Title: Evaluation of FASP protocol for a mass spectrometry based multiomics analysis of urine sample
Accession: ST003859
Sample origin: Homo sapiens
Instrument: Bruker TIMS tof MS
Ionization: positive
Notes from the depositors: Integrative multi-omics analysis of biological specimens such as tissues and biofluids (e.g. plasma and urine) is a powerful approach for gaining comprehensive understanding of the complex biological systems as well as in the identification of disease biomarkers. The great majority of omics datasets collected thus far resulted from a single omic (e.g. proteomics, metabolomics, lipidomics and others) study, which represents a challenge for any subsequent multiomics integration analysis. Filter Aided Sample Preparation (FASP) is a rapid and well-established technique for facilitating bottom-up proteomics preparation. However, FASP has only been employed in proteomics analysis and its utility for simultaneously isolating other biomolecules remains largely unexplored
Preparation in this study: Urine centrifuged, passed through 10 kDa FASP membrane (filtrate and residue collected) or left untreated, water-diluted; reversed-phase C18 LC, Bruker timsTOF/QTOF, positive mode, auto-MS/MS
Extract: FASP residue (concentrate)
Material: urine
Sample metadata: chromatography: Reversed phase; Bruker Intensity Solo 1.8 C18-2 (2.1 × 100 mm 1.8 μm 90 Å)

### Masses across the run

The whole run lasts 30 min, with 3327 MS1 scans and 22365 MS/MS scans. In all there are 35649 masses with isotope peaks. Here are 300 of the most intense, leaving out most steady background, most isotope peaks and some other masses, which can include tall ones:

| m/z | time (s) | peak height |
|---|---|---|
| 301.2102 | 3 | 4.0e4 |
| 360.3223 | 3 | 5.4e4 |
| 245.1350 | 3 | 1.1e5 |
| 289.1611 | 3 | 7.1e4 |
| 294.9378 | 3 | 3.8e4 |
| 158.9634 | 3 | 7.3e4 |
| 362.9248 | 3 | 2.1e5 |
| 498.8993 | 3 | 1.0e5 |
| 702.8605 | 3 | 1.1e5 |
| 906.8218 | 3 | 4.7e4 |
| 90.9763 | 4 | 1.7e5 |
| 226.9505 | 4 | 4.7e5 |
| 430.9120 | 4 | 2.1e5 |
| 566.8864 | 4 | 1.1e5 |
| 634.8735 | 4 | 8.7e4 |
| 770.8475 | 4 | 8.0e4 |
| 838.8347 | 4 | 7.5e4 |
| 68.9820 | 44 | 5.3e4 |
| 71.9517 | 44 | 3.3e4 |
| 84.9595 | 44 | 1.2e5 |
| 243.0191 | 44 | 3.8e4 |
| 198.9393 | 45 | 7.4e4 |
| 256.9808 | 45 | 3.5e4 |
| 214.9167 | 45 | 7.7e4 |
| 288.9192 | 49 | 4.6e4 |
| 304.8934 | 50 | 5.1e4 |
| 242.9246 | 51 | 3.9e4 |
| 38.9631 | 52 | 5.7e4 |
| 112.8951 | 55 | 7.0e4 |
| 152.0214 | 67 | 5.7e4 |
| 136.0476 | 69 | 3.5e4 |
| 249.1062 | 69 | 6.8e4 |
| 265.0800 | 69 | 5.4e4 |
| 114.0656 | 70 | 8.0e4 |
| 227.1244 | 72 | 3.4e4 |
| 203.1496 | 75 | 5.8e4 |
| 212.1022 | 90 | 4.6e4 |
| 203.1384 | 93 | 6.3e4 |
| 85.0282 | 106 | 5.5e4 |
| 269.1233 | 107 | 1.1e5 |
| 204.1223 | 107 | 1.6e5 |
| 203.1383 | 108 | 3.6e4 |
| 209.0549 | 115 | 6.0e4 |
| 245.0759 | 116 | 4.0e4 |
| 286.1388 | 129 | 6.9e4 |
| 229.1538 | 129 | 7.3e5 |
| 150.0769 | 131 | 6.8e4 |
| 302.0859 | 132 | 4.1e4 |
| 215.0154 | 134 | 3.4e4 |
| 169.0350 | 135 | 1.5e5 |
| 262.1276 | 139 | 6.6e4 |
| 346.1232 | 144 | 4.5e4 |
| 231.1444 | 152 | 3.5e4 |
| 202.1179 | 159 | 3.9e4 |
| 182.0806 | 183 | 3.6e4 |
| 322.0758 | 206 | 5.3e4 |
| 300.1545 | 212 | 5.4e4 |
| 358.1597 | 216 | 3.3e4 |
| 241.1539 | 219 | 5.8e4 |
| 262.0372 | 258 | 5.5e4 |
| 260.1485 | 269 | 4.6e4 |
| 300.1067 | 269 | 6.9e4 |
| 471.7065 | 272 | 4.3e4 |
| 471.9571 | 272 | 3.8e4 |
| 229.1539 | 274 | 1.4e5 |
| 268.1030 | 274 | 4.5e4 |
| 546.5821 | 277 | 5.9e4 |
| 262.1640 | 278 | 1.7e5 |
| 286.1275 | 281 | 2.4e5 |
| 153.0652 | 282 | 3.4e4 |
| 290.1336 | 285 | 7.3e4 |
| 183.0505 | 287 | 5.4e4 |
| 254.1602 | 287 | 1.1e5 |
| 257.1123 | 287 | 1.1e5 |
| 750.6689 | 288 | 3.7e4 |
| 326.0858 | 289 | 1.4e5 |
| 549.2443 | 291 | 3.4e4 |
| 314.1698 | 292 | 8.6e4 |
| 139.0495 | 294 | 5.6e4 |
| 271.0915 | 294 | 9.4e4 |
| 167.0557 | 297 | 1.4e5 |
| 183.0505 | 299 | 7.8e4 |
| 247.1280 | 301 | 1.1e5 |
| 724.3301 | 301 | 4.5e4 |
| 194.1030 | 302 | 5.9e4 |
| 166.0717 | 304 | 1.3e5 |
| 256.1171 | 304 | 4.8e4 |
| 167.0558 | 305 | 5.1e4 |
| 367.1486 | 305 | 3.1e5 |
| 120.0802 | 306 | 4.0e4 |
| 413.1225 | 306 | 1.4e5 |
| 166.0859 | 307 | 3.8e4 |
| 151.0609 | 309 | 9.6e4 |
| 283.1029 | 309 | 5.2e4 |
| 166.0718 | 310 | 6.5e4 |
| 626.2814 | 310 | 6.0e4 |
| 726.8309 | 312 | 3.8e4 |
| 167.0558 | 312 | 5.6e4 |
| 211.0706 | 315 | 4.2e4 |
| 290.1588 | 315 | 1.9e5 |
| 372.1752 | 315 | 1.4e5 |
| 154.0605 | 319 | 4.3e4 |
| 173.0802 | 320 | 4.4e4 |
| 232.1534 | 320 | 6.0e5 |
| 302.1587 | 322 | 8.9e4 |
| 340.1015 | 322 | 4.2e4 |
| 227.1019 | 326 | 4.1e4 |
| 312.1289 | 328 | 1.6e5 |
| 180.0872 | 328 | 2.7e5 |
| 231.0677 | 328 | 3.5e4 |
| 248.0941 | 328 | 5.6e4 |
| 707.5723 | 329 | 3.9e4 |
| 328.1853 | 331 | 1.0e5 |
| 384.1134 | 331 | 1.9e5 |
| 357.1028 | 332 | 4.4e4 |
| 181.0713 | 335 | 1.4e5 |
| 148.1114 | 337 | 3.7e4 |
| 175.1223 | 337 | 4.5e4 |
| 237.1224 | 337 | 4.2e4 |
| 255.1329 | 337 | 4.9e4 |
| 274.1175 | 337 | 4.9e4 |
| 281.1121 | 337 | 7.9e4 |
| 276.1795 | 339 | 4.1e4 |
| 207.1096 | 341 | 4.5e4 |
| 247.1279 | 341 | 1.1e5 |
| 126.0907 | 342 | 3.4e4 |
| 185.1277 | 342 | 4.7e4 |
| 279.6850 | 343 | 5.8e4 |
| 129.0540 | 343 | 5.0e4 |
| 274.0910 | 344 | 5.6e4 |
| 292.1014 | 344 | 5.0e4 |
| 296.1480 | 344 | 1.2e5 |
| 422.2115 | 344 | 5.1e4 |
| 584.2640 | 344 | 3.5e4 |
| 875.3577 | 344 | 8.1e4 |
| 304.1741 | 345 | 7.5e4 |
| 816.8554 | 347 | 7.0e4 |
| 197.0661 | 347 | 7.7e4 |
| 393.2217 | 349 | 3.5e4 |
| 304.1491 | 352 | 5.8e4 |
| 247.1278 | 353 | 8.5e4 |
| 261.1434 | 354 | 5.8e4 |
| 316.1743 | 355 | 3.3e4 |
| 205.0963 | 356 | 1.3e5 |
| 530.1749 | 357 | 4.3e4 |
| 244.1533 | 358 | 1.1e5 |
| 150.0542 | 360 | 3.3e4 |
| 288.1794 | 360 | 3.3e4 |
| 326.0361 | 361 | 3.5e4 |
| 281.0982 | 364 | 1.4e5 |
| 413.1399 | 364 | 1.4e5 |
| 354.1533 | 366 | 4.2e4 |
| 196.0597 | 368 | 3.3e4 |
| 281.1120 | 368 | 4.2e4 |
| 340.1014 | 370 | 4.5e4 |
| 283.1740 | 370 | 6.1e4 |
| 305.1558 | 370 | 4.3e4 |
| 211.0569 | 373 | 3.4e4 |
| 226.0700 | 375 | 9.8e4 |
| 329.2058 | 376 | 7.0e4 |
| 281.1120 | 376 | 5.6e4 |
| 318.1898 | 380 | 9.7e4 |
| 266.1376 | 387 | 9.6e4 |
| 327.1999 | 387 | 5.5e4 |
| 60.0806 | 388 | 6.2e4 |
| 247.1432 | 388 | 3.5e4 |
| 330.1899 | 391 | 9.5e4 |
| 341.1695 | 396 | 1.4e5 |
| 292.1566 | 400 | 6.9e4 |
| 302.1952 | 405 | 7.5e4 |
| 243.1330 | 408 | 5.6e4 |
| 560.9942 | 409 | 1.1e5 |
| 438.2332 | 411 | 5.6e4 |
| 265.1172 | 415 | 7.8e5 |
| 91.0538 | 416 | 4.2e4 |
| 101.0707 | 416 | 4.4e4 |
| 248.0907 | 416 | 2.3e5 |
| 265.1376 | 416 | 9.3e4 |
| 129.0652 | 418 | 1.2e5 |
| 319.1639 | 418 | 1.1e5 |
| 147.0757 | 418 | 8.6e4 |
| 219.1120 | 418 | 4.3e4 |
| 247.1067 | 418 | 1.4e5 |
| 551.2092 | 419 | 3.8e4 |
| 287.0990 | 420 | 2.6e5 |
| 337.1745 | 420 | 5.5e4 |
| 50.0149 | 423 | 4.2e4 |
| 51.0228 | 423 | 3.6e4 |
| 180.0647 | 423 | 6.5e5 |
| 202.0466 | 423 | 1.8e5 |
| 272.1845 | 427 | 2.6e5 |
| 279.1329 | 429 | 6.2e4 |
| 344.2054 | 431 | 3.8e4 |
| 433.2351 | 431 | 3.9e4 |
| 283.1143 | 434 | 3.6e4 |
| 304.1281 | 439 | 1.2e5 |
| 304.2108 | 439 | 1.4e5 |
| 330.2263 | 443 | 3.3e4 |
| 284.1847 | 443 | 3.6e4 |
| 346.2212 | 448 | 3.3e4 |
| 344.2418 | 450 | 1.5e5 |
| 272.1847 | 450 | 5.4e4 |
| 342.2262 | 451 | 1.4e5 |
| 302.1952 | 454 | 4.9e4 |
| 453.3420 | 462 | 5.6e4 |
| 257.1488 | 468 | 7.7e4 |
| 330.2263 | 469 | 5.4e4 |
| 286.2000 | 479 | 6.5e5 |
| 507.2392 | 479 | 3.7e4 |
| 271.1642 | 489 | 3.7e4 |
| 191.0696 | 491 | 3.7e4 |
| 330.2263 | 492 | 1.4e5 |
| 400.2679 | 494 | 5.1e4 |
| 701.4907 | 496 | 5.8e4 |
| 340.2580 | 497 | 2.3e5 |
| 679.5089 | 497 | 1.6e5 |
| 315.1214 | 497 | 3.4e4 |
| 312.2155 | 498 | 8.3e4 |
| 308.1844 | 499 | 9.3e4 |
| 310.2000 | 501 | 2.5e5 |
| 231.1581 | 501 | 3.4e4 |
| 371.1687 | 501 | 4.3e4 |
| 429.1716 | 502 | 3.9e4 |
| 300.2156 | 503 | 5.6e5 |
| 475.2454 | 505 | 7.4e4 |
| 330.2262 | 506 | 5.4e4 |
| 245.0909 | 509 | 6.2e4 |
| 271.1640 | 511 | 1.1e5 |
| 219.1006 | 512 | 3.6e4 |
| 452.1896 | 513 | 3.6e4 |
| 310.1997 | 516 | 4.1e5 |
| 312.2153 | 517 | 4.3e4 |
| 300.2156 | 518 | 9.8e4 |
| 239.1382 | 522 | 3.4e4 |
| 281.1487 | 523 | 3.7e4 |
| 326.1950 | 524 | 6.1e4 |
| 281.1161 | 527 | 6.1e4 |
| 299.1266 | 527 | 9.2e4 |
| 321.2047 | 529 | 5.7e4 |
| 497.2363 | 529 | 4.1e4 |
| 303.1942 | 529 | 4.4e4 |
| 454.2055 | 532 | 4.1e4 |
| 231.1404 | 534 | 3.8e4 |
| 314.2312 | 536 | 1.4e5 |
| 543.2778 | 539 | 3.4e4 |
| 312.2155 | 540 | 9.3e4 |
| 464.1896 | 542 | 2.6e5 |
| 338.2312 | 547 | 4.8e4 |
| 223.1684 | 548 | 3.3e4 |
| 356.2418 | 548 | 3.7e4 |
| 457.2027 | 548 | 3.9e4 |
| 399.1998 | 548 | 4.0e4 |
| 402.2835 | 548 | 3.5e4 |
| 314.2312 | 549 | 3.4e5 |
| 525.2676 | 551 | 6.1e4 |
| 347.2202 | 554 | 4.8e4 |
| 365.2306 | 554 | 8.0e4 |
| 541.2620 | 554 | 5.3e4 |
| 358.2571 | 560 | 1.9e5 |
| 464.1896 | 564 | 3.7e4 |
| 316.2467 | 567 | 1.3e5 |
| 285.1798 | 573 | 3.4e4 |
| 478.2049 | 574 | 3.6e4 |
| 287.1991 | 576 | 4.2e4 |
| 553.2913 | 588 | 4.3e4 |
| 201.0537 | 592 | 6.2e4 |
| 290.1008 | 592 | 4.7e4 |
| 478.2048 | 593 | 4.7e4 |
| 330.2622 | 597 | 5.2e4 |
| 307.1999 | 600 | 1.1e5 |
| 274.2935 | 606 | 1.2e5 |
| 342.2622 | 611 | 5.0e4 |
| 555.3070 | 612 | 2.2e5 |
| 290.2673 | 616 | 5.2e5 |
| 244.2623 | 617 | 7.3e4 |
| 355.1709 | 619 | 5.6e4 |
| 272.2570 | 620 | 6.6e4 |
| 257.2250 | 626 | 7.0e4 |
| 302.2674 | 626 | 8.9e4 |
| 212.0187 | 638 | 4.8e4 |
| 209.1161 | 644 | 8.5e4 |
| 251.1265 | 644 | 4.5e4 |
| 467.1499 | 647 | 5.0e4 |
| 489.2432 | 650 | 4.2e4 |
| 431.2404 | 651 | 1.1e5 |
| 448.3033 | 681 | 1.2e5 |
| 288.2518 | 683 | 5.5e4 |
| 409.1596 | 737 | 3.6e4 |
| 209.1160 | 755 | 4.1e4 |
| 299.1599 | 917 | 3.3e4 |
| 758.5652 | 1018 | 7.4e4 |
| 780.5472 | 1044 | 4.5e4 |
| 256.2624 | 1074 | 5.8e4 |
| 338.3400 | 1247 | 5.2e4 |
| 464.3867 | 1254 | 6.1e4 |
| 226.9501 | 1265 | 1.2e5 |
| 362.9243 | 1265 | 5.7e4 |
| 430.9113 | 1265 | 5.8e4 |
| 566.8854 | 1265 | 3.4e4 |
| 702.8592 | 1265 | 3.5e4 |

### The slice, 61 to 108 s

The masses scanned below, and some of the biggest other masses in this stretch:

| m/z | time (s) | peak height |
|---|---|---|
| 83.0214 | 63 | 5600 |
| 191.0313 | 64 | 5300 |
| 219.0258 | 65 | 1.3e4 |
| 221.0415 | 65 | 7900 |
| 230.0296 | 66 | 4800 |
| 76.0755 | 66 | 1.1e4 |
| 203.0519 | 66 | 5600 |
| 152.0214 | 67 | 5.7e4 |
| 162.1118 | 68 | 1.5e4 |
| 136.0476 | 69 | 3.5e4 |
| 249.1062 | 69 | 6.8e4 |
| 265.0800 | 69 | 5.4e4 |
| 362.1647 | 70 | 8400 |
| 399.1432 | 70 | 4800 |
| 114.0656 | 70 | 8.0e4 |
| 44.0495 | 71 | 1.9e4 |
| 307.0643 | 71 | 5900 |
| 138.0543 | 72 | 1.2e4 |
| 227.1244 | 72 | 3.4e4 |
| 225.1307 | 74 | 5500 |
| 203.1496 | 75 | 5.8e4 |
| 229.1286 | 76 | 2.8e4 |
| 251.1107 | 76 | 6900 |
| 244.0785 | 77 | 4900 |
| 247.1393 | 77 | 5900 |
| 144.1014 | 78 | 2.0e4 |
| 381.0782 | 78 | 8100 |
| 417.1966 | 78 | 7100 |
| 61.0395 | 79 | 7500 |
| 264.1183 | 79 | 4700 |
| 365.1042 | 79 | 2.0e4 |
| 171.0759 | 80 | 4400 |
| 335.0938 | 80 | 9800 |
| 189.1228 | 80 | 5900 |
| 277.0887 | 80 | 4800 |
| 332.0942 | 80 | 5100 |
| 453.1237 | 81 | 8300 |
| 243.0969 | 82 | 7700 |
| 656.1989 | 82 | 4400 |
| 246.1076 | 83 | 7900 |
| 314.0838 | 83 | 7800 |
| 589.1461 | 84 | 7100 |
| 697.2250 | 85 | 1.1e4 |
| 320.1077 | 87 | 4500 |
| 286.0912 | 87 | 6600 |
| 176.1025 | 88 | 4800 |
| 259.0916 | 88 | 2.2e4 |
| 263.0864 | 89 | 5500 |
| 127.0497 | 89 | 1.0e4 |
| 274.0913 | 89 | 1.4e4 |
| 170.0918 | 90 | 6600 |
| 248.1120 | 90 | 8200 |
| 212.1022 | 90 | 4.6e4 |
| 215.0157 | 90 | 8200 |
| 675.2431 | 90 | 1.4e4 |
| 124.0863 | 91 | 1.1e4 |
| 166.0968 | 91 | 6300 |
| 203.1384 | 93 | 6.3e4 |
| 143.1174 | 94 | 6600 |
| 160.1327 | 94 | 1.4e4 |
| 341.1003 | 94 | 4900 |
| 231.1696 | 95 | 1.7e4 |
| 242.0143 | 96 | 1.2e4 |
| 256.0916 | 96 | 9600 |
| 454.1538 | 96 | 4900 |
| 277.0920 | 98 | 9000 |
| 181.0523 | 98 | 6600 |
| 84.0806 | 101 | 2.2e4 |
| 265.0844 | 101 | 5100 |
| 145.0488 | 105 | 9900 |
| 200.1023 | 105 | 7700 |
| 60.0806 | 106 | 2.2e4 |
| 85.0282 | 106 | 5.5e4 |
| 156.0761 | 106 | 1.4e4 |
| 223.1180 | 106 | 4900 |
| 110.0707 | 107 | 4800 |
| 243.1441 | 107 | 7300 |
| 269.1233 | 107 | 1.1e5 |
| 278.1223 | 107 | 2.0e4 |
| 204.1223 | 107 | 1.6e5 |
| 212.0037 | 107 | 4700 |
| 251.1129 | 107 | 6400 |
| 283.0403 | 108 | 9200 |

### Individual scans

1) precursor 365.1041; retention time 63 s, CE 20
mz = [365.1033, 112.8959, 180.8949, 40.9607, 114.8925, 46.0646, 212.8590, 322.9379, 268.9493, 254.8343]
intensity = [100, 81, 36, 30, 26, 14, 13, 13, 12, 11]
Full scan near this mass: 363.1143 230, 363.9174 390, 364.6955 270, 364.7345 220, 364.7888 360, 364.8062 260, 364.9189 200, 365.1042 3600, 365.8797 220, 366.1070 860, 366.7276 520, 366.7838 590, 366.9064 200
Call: Best ion formula, uncertain: C12H22NaO11+. A better scan would help confirm this. Much of the strong signal is not assigned to this ion.

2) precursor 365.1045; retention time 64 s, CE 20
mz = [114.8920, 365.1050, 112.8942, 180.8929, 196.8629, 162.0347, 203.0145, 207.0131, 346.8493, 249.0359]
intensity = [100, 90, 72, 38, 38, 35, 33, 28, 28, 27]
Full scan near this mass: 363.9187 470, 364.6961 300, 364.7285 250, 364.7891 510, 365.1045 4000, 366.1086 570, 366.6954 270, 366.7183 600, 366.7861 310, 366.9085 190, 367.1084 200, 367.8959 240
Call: Best ion formula, uncertain: C12H22NaO11+. A better scan would help confirm this. Much of the strong signal is not assigned to this ion.

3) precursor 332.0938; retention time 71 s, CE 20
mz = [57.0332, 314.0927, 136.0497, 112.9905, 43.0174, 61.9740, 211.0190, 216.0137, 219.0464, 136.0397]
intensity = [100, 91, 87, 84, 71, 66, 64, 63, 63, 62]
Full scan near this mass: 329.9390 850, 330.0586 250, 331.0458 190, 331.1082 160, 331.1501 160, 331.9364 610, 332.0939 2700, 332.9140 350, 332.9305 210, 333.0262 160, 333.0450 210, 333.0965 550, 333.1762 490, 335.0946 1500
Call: Small ions: 57.0332 C3H5O+, 43.0174 C2H3O+. No confident formula. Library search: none.

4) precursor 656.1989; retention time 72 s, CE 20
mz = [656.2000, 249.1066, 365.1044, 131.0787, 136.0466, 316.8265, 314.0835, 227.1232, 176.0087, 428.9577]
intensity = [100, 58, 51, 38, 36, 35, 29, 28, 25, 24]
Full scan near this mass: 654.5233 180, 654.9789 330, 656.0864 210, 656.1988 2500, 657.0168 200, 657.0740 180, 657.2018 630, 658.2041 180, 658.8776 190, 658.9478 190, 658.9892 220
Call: Best ion formula, uncertain: C23H39NNaO19+. A better scan would help confirm this.

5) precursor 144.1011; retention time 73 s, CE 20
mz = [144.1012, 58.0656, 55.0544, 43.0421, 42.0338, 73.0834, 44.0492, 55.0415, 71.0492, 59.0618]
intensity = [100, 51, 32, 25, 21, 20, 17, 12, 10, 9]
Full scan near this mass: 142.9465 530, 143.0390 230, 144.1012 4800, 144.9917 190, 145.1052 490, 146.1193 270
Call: Fragment formulas: 58.0656 C3H8N+, 55.0544 C4H7+, 42.0338 C2H4N+. Ion formula C7H14NO2+; adduct and structure open.

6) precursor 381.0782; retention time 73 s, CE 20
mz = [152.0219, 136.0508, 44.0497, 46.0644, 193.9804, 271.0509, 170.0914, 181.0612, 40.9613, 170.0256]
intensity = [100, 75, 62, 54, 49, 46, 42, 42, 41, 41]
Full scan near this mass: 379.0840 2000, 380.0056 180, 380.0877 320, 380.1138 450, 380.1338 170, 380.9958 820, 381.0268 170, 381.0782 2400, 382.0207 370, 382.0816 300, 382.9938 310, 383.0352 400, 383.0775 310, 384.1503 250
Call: Small ions: 170.0914 C7H12N3O2+, 46.0644 C2H8N+, 44.0497 C2H6N+. No confident formula. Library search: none.

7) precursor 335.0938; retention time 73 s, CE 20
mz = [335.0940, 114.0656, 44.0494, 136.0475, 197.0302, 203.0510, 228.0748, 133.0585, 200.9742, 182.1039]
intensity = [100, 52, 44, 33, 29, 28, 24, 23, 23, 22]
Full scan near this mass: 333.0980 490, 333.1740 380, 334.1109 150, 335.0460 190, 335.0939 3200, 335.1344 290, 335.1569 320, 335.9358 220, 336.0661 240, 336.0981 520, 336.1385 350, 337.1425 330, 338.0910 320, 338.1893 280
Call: Small ions: 114.0656 C4H8N3O+, 44.0494 C2H6N+. No confident formula. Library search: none.

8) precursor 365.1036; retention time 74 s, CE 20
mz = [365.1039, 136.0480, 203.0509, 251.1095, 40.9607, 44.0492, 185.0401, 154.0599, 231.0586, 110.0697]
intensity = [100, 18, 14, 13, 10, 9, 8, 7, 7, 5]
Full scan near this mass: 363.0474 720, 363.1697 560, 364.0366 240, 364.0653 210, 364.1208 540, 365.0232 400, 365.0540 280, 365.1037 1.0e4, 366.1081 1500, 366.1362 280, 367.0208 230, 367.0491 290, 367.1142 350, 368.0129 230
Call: Neutral losses: C6H10O5 to 203.0509, C6H12O6 to 185.0401. Best ion formula, uncertain: C12H22NaO11+. A better scan would help confirm this.

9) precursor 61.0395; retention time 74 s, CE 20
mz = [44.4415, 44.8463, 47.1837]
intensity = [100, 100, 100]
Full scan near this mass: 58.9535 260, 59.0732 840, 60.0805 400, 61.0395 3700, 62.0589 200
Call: Ion formula CH5N2O+; adduct and structure open. A better scan would help confirm this. Much of the strong signal is not assigned to this ion.

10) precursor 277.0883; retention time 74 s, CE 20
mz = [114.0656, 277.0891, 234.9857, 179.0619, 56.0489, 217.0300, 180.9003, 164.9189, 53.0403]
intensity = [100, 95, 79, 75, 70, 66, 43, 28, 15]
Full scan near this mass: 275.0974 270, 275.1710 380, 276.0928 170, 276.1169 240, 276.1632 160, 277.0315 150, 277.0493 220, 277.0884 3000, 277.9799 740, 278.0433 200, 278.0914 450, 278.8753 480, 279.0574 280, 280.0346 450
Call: Best ion formula, uncertain: C9H18NaO8+. May be an in-source fragment.

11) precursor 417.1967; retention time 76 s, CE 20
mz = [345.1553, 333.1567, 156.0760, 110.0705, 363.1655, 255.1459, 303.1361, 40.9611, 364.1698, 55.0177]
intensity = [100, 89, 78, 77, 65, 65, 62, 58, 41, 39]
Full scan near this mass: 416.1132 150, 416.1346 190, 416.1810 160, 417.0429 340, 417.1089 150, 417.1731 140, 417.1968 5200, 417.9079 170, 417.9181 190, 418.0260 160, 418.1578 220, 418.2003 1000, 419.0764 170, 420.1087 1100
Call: Neutral losses: 3 H2O to 363.1655, C6H10O5 to 255.1459. Small ions: 156.0760 C6H10N3O2+, 110.0705 C5H8N3+, 55.0177 C3H3O+. Commonly read as 110.0705 (histidine immonium), though other structures fit. No confident formula. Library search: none.

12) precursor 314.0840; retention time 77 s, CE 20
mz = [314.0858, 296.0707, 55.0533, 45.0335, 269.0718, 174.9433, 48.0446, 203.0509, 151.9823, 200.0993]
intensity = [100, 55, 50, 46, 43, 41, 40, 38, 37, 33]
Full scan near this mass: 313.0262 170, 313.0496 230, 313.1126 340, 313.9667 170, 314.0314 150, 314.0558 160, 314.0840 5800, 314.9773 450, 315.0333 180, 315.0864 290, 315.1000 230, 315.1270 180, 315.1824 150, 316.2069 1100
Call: Small ions: 45.0335 C2H5O+. No confident formula. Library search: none.

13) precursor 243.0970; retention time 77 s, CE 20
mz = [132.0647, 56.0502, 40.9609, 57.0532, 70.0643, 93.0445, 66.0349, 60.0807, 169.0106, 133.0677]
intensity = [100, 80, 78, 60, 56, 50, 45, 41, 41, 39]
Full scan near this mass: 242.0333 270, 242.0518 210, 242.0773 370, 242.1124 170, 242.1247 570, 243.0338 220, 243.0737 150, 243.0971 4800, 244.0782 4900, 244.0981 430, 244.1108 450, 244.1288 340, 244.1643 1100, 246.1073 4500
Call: Small ions: 132.0647 C5H10NO3+, 93.0445 C5H5N2+, 70.0643 C4H8N+, 60.0807 C3H10N+. Commonly read as 70.0643 (proline immonium), though other structures fit. No confident formula. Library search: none.

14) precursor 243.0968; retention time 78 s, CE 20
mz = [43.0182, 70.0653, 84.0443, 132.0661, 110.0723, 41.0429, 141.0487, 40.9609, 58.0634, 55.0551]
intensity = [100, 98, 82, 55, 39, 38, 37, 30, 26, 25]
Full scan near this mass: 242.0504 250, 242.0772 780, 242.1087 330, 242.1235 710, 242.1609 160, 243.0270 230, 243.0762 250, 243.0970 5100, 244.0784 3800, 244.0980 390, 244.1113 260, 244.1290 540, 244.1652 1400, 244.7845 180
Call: Small ions: 84.0443 C4H6NO+, 70.0653 C4H8N+, 43.0182 C2H3O+. Commonly read as 84.0443 (glutamate or glutamine fragment), 70.0653 (proline immonium), though other structures fit. Tentative formulas, best first: C10H15N2O5+, score 0.78. The first would be C10H14N2O5 as [M+H]+. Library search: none.

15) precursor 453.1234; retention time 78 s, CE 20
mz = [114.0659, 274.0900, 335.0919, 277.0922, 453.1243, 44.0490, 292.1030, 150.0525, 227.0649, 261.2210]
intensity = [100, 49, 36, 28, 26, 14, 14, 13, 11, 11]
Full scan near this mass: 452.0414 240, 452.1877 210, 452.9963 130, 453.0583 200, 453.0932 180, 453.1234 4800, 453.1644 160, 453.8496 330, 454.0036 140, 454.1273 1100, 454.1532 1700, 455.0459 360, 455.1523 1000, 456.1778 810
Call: Neutral losses: C6H8O6 to 277.0922. Small ions: 114.0659 C4H8N3O+, 44.0490 C2H6N+. No confident formula. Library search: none.

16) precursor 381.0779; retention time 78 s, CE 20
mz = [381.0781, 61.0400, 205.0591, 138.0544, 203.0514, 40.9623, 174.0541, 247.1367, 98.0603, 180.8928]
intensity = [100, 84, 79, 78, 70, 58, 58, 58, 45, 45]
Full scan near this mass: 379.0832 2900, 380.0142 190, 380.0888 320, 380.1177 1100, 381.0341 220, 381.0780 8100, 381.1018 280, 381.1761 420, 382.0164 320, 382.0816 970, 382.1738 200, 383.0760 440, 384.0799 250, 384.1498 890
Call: Small ions: 138.0544 C7H8NO2+, 98.0603 C5H8NO+. No confident formula. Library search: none.

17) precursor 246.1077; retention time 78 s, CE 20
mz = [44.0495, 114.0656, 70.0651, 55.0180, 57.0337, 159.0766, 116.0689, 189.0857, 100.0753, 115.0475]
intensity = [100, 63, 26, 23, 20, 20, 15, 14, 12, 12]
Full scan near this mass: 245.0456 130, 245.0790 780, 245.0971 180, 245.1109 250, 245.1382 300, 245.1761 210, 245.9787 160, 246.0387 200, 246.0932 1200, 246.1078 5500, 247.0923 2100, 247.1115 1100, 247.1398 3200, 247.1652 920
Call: Neutral losses: C5H8O4 to 114.0656. Small ions: 114.0656 C4H8N3O+, 70.0651 C4H8N+, 57.0337 C3H5O+, 55.0180 C3H3O+, 44.0495 C2H6N+. Commonly read as 70.0651 (proline immonium), though other structures fit. Tentative formulas, best first: C9H16N3O5+, score 0.20. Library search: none.

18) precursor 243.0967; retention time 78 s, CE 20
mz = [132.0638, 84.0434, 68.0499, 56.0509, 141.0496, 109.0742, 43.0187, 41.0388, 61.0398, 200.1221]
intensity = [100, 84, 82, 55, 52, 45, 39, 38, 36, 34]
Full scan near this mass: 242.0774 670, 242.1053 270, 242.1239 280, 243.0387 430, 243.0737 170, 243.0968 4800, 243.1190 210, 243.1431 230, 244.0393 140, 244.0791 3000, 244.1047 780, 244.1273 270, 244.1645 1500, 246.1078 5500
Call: Small ions: 84.0434 C4H6NO+, 41.0388 C3H5+. Commonly read as 84.0434 (glutamate or glutamine fragment), though other structures fit. No confident formula. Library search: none.

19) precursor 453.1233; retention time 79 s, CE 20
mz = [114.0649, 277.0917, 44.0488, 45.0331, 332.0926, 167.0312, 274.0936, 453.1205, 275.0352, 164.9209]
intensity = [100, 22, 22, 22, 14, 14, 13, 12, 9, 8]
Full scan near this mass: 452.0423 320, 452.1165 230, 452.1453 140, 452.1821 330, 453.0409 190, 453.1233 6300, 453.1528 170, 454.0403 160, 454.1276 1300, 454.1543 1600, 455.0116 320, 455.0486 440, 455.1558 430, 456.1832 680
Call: Neutral losses: C6H8O6 to 277.0917. Small ions: 45.0331 C2H5O+, 44.0488 C2H6N+. No confident formula. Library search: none.

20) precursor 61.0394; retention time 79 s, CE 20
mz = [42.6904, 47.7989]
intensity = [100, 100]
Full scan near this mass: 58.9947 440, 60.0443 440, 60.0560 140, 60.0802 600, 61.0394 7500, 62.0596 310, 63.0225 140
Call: Ion formula CH5N2O+; adduct and structure open. A better scan would help confirm this. Much of the strong signal is not assigned to this ion.

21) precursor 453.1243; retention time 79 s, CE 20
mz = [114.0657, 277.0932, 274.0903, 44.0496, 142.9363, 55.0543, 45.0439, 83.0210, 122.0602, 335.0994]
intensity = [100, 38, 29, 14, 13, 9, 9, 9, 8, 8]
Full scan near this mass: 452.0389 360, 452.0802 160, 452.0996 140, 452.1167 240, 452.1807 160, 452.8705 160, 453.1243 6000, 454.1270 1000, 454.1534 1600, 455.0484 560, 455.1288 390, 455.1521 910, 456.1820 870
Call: Neutral losses: C6H8O6 to 277.0932. Small ions: 122.0602 C7H8NO+, 114.0657 C4H8N3O+, 55.0543 C4H7+, 44.0496 C2H6N+. No confident formula. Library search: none.

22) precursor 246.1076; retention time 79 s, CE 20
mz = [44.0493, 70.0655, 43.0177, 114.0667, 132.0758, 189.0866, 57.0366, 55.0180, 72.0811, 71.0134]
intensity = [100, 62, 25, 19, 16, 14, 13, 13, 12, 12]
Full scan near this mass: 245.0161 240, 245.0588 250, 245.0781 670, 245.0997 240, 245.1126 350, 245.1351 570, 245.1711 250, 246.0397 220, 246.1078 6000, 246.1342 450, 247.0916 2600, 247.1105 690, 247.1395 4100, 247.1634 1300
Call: Neutral losses: C5H8O4 to 114.0667. Small ions: 72.0811 C4H10N+, 55.0180 C3H3O+, 44.0493 C2H6N+, 43.0177 C2H3O+. No confident formula. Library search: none.

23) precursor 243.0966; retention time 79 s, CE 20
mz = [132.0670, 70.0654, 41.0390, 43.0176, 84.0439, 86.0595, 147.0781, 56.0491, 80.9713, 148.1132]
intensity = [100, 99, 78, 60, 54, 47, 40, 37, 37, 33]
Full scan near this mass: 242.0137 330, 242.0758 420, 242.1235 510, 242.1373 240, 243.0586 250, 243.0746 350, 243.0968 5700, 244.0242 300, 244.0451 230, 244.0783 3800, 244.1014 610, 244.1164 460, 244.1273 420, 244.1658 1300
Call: Small ions: 86.0595 C4H8NO+, 84.0439 C4H6NO+, 70.0654 C4H8N+, 43.0176 C2H3O+, 41.0390 C3H5+. Commonly read as 84.0439 (glutamate or glutamine fragment), 70.0654 (proline immonium), though other structures fit. No confident formula. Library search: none.

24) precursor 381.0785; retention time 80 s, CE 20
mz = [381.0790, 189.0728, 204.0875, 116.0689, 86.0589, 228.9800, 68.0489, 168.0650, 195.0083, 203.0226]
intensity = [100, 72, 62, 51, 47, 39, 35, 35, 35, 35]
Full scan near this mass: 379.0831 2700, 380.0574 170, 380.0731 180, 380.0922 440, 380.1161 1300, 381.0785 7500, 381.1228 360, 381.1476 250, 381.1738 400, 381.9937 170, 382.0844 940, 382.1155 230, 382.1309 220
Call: Small ions: 168.0650 C8H10NO3+, 68.0489 C4H6N+. No confident formula. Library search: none.

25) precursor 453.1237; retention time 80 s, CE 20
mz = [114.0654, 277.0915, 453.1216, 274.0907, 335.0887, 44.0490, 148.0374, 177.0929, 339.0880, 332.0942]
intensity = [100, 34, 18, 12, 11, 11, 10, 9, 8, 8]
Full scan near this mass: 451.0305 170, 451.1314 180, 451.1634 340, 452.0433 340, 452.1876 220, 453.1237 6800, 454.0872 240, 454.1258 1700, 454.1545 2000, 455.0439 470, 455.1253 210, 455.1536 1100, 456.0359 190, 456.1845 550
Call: Neutral losses: C6H8O6 to 277.0915. Small ions: 114.0654 C4H8N3O+, 44.0490 C2H6N+. No confident formula. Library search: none.

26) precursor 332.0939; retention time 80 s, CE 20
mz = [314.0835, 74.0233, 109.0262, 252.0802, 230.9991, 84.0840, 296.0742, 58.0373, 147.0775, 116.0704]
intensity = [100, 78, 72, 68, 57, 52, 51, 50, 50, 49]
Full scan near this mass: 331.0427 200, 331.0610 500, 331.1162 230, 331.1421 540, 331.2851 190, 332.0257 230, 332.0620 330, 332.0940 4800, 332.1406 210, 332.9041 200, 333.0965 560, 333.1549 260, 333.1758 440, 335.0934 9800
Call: Neutral losses: H2O to 314.0835, 2 H2O to 296.0742. Best ion formula, uncertain: C11H19NNaO9+.

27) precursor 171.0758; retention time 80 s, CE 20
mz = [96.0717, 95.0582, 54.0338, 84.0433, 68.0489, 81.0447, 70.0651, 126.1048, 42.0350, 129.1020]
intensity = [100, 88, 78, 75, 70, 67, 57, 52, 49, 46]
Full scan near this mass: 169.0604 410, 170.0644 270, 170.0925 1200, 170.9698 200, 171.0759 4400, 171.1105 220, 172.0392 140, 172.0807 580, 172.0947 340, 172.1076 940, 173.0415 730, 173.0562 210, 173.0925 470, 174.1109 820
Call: Neutral losses: C5H7NO3 to 42.0350. Best ion formula, uncertain: C7H11N2O3+.

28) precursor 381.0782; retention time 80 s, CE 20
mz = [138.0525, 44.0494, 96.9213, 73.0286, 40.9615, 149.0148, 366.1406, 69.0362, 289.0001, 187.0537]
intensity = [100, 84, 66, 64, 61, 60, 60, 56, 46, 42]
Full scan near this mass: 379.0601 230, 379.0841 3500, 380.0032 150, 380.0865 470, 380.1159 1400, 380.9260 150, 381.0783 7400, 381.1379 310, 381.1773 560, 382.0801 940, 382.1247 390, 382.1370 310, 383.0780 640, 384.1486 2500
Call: Small ions: 73.0286 C3H5O2+, 44.0494 C2H6N+. No confident formula. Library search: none.

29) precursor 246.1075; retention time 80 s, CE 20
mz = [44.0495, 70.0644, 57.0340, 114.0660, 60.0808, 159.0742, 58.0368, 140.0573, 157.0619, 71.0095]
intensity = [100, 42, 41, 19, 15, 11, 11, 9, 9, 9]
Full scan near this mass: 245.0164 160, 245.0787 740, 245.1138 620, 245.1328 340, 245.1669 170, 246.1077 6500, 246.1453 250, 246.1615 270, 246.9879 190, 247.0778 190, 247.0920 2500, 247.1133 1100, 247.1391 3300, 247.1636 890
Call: Neutral losses: C5H8O4 to 114.0660. Small ions: 114.0660 C4H8N3O+, 70.0644 C4H8N+, 60.0808 C3H10N+, 44.0495 C2H6N+. Commonly read as 70.0644 (proline immonium), though other structures fit. No confident formula. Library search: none.

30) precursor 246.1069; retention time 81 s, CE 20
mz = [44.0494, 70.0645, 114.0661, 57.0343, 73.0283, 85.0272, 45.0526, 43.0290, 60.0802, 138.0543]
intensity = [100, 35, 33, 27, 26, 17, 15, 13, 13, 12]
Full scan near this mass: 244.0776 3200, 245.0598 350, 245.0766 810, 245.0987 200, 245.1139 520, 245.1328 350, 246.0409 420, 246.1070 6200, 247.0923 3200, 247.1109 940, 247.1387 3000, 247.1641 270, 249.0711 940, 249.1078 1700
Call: Neutral losses: C5H8O4 to 114.0661, C8H13NO5 to 43.0290. Small ions: 114.0661 C4H8N3O+, 73.0283 C3H5O2+, 70.0645 C4H8N+, 60.0802 C3H10N+, 44.0494 C2H6N+. Commonly read as 70.0645 (proline immonium), though other structures fit. Tentative formulas, best first: C9H16N3O5+, score 0.32. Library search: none.

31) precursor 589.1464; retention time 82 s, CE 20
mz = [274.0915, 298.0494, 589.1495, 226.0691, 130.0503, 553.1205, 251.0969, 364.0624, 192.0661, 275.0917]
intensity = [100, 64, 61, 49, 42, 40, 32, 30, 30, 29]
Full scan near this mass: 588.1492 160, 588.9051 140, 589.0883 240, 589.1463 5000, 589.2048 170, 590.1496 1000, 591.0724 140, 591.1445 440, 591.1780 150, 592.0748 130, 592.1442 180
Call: No confident formula. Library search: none.

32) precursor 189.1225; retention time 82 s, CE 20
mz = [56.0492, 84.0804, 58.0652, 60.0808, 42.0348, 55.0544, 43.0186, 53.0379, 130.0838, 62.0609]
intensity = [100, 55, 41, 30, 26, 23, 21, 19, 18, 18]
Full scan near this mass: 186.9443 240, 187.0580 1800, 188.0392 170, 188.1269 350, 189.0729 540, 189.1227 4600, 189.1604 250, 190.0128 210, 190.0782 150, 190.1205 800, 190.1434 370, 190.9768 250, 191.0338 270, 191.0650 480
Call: Ion formula C8H17N2O3+; adduct and structure open.

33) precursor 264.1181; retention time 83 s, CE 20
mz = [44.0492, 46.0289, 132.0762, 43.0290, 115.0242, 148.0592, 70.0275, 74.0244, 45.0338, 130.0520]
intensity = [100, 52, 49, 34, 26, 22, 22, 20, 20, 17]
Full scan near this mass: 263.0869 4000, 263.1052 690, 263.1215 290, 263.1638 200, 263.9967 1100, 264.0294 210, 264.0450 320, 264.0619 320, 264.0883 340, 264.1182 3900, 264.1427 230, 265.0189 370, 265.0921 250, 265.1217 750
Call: Neutral losses: C5H8O4 to 132.0762. Small ions: 45.0338 C2H5O+, 44.0492 C2H6N+. Tentative formulas, best first: C9H18N3O6+, score 0.21. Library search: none.

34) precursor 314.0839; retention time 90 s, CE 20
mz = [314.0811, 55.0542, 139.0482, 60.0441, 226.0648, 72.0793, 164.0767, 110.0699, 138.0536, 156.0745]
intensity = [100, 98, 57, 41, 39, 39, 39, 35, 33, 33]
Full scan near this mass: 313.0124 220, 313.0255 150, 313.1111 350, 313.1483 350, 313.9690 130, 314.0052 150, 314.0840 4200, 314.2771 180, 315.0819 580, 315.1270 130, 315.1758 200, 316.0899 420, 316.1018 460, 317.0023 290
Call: Appears at about the same time as scan 26, whose fragments include this mass, so it may be a piece formed before the scan. Going by this scan only: Neutral losses: C6H8O6 to 138.0536. Small ions: 60.0441 C2H6NO+, 55.0542 C4H7+. No confident formula. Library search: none.

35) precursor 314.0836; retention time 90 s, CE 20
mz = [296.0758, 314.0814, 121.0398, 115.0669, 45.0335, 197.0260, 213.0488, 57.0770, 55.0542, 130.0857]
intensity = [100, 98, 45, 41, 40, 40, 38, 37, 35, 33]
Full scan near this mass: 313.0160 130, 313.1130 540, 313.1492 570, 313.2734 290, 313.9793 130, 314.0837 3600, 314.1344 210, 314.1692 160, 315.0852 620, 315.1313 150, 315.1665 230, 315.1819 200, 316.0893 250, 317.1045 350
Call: Comes out with scan 26, which has this ion among its fragments, so it may be a piece formed before the scan. Without that clue: Small ions: 130.0857 C6H12NO2+, 55.0542 C4H7+, 45.0335 C2H5O+. No confident formula. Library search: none.

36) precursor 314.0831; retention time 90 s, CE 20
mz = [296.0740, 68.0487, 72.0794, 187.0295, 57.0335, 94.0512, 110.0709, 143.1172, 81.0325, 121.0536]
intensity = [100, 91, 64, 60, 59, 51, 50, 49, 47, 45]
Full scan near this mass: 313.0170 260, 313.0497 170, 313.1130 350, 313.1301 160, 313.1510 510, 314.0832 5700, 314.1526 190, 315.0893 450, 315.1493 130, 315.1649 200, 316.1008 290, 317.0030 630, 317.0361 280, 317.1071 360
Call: Comes out with scan 26, whose fragments include this mass, so it may be a piece formed before the scan. Going by this scan only: Assigned ions: 296.0740 C11H15NNaO7+, 81.0325 C5H5O+, 68.0487 C4H6N+, 57.0335 C3H5O+. Best ion formula, uncertain: C11H17NNaO8+.

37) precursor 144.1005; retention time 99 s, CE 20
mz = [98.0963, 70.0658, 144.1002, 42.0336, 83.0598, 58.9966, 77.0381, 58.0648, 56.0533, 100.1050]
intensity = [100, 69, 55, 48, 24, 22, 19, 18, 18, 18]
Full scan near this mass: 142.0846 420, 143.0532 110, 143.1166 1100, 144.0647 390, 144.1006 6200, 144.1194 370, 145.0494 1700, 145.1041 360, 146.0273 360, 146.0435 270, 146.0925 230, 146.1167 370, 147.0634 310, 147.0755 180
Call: Neutral losses: CH2O2 to 98.0963. Small ions: 98.0963 C6H12N+, 83.0598 C4H7N2+, 58.0648 C3H8N+, 42.0336 C2H4N+. No confident formula. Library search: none.

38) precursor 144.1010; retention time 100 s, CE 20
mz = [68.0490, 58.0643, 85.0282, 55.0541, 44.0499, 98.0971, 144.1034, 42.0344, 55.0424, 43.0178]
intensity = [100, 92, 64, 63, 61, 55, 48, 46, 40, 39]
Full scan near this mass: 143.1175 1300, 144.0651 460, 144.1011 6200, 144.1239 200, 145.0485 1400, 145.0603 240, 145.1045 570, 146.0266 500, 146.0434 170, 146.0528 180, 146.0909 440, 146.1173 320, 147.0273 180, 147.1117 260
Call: Ion formula C7H14NO2+; adduct and structure open. Class: Carboxylic acids and derivatives.

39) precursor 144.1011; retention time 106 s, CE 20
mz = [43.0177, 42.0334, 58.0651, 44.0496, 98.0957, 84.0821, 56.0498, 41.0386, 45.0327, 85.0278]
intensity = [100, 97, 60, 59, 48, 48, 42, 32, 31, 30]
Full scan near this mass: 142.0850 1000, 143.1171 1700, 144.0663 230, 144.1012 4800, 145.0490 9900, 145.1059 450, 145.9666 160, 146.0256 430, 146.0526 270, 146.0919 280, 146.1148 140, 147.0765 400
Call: Ion formula C7H14NO2+; adduct and structure open.

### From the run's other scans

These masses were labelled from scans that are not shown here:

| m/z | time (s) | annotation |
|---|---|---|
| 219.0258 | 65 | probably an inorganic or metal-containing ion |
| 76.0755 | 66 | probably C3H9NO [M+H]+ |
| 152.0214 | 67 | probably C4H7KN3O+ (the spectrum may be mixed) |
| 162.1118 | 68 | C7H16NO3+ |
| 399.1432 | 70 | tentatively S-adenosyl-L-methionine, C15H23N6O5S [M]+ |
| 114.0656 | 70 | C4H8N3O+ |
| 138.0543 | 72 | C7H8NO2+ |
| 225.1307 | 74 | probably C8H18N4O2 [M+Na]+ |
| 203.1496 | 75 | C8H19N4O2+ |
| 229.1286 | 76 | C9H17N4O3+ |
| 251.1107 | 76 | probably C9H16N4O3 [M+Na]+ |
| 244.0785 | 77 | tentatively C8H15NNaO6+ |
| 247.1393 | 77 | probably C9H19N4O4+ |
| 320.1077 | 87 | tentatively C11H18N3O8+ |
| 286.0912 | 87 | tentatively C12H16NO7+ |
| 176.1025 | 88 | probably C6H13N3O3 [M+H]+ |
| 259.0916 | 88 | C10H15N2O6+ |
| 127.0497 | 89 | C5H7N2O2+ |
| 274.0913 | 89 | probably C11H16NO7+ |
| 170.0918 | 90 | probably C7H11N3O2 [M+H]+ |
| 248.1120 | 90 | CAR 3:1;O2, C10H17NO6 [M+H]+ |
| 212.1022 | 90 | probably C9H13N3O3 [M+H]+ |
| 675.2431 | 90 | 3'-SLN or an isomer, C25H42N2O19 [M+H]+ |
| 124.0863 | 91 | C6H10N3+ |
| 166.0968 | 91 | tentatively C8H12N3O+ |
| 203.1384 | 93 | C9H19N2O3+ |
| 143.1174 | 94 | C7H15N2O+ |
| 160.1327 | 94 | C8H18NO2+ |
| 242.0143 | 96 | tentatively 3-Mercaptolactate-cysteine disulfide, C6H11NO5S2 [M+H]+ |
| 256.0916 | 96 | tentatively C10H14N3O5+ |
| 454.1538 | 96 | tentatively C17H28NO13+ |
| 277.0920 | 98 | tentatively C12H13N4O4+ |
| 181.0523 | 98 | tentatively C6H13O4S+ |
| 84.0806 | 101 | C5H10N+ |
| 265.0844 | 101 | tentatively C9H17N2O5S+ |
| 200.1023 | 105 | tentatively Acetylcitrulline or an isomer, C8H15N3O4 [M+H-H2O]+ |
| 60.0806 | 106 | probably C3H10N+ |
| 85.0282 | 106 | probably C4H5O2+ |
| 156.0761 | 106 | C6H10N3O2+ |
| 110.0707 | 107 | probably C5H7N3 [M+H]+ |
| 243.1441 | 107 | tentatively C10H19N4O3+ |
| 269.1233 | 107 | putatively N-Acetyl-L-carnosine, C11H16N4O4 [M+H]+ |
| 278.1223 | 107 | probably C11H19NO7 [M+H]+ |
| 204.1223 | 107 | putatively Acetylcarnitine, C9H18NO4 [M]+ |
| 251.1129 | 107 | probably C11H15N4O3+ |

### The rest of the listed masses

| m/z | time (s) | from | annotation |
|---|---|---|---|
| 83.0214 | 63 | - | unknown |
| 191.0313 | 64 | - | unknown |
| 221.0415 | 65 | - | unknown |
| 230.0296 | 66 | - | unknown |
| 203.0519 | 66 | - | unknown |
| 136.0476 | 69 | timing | probably [M+Na]+ of the molecule that gives 114.0656 (C4H7N3O) |
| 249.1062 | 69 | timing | probably [2M+Na]+ of the molecule that gives 114.0656 (C4H7N3O) |
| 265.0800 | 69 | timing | probably [2M+K]+ of the molecule that gives 114.0656 (C4H7N3O) |
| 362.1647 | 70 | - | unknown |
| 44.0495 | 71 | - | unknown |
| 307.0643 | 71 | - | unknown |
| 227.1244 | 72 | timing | probably [2M+H]+ of the molecule that gives 114.0656 (C4H7N3O) |
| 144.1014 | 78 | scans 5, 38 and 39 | C7H14NO2+ |
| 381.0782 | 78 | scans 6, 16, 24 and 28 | unknown |
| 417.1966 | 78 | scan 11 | unknown |
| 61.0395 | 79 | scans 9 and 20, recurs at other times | probably CH5N2O+ (the spectrum may be mixed) (perhaps background, or a peak's tail) |
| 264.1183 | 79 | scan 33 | unknown |
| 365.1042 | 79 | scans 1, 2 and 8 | tentatively C12H22NaO11+ (the spectrum may be mixed) |
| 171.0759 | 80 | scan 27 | tentatively C7H11N2O3+ |
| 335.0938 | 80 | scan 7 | unknown |
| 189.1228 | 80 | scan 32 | C8H17N2O3+ |
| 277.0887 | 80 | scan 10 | tentatively C9H18NaO8+ |
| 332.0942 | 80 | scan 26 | tentatively C11H19NNaO9+ |
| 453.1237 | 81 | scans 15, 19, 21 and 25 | unknown |
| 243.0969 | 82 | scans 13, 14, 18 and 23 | unknown |
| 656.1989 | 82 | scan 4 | tentatively C23H39NNaO19+ |
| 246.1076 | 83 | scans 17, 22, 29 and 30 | unknown |
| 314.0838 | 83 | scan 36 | tentatively C11H17NNaO8+ |
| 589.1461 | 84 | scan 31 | unknown |
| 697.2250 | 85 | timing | probably [M+Na]+ of the molecule that gives 675.2431 (3'-SLN or an isomer) |
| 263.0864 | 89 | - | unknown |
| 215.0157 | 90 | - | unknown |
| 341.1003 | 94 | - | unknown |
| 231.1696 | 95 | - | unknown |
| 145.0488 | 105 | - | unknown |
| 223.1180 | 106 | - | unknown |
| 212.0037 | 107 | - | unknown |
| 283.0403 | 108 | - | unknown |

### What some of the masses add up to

- At 70 s, 5 masses probably come from one molecule, C4H7N3O: 114.0656 [M+H]+, 136.0476 [M+Na]+, 227.1244 [2M+H]+, 249.1062 [2M+Na]+ and 265.0800 [2M+K]+.
- At 90 s, 2 masses probably come from one molecule, 3'-SLN or an isomer (C25H42N2O19): 675.2431 [M+H]+ and 697.2250 [M+Na]+.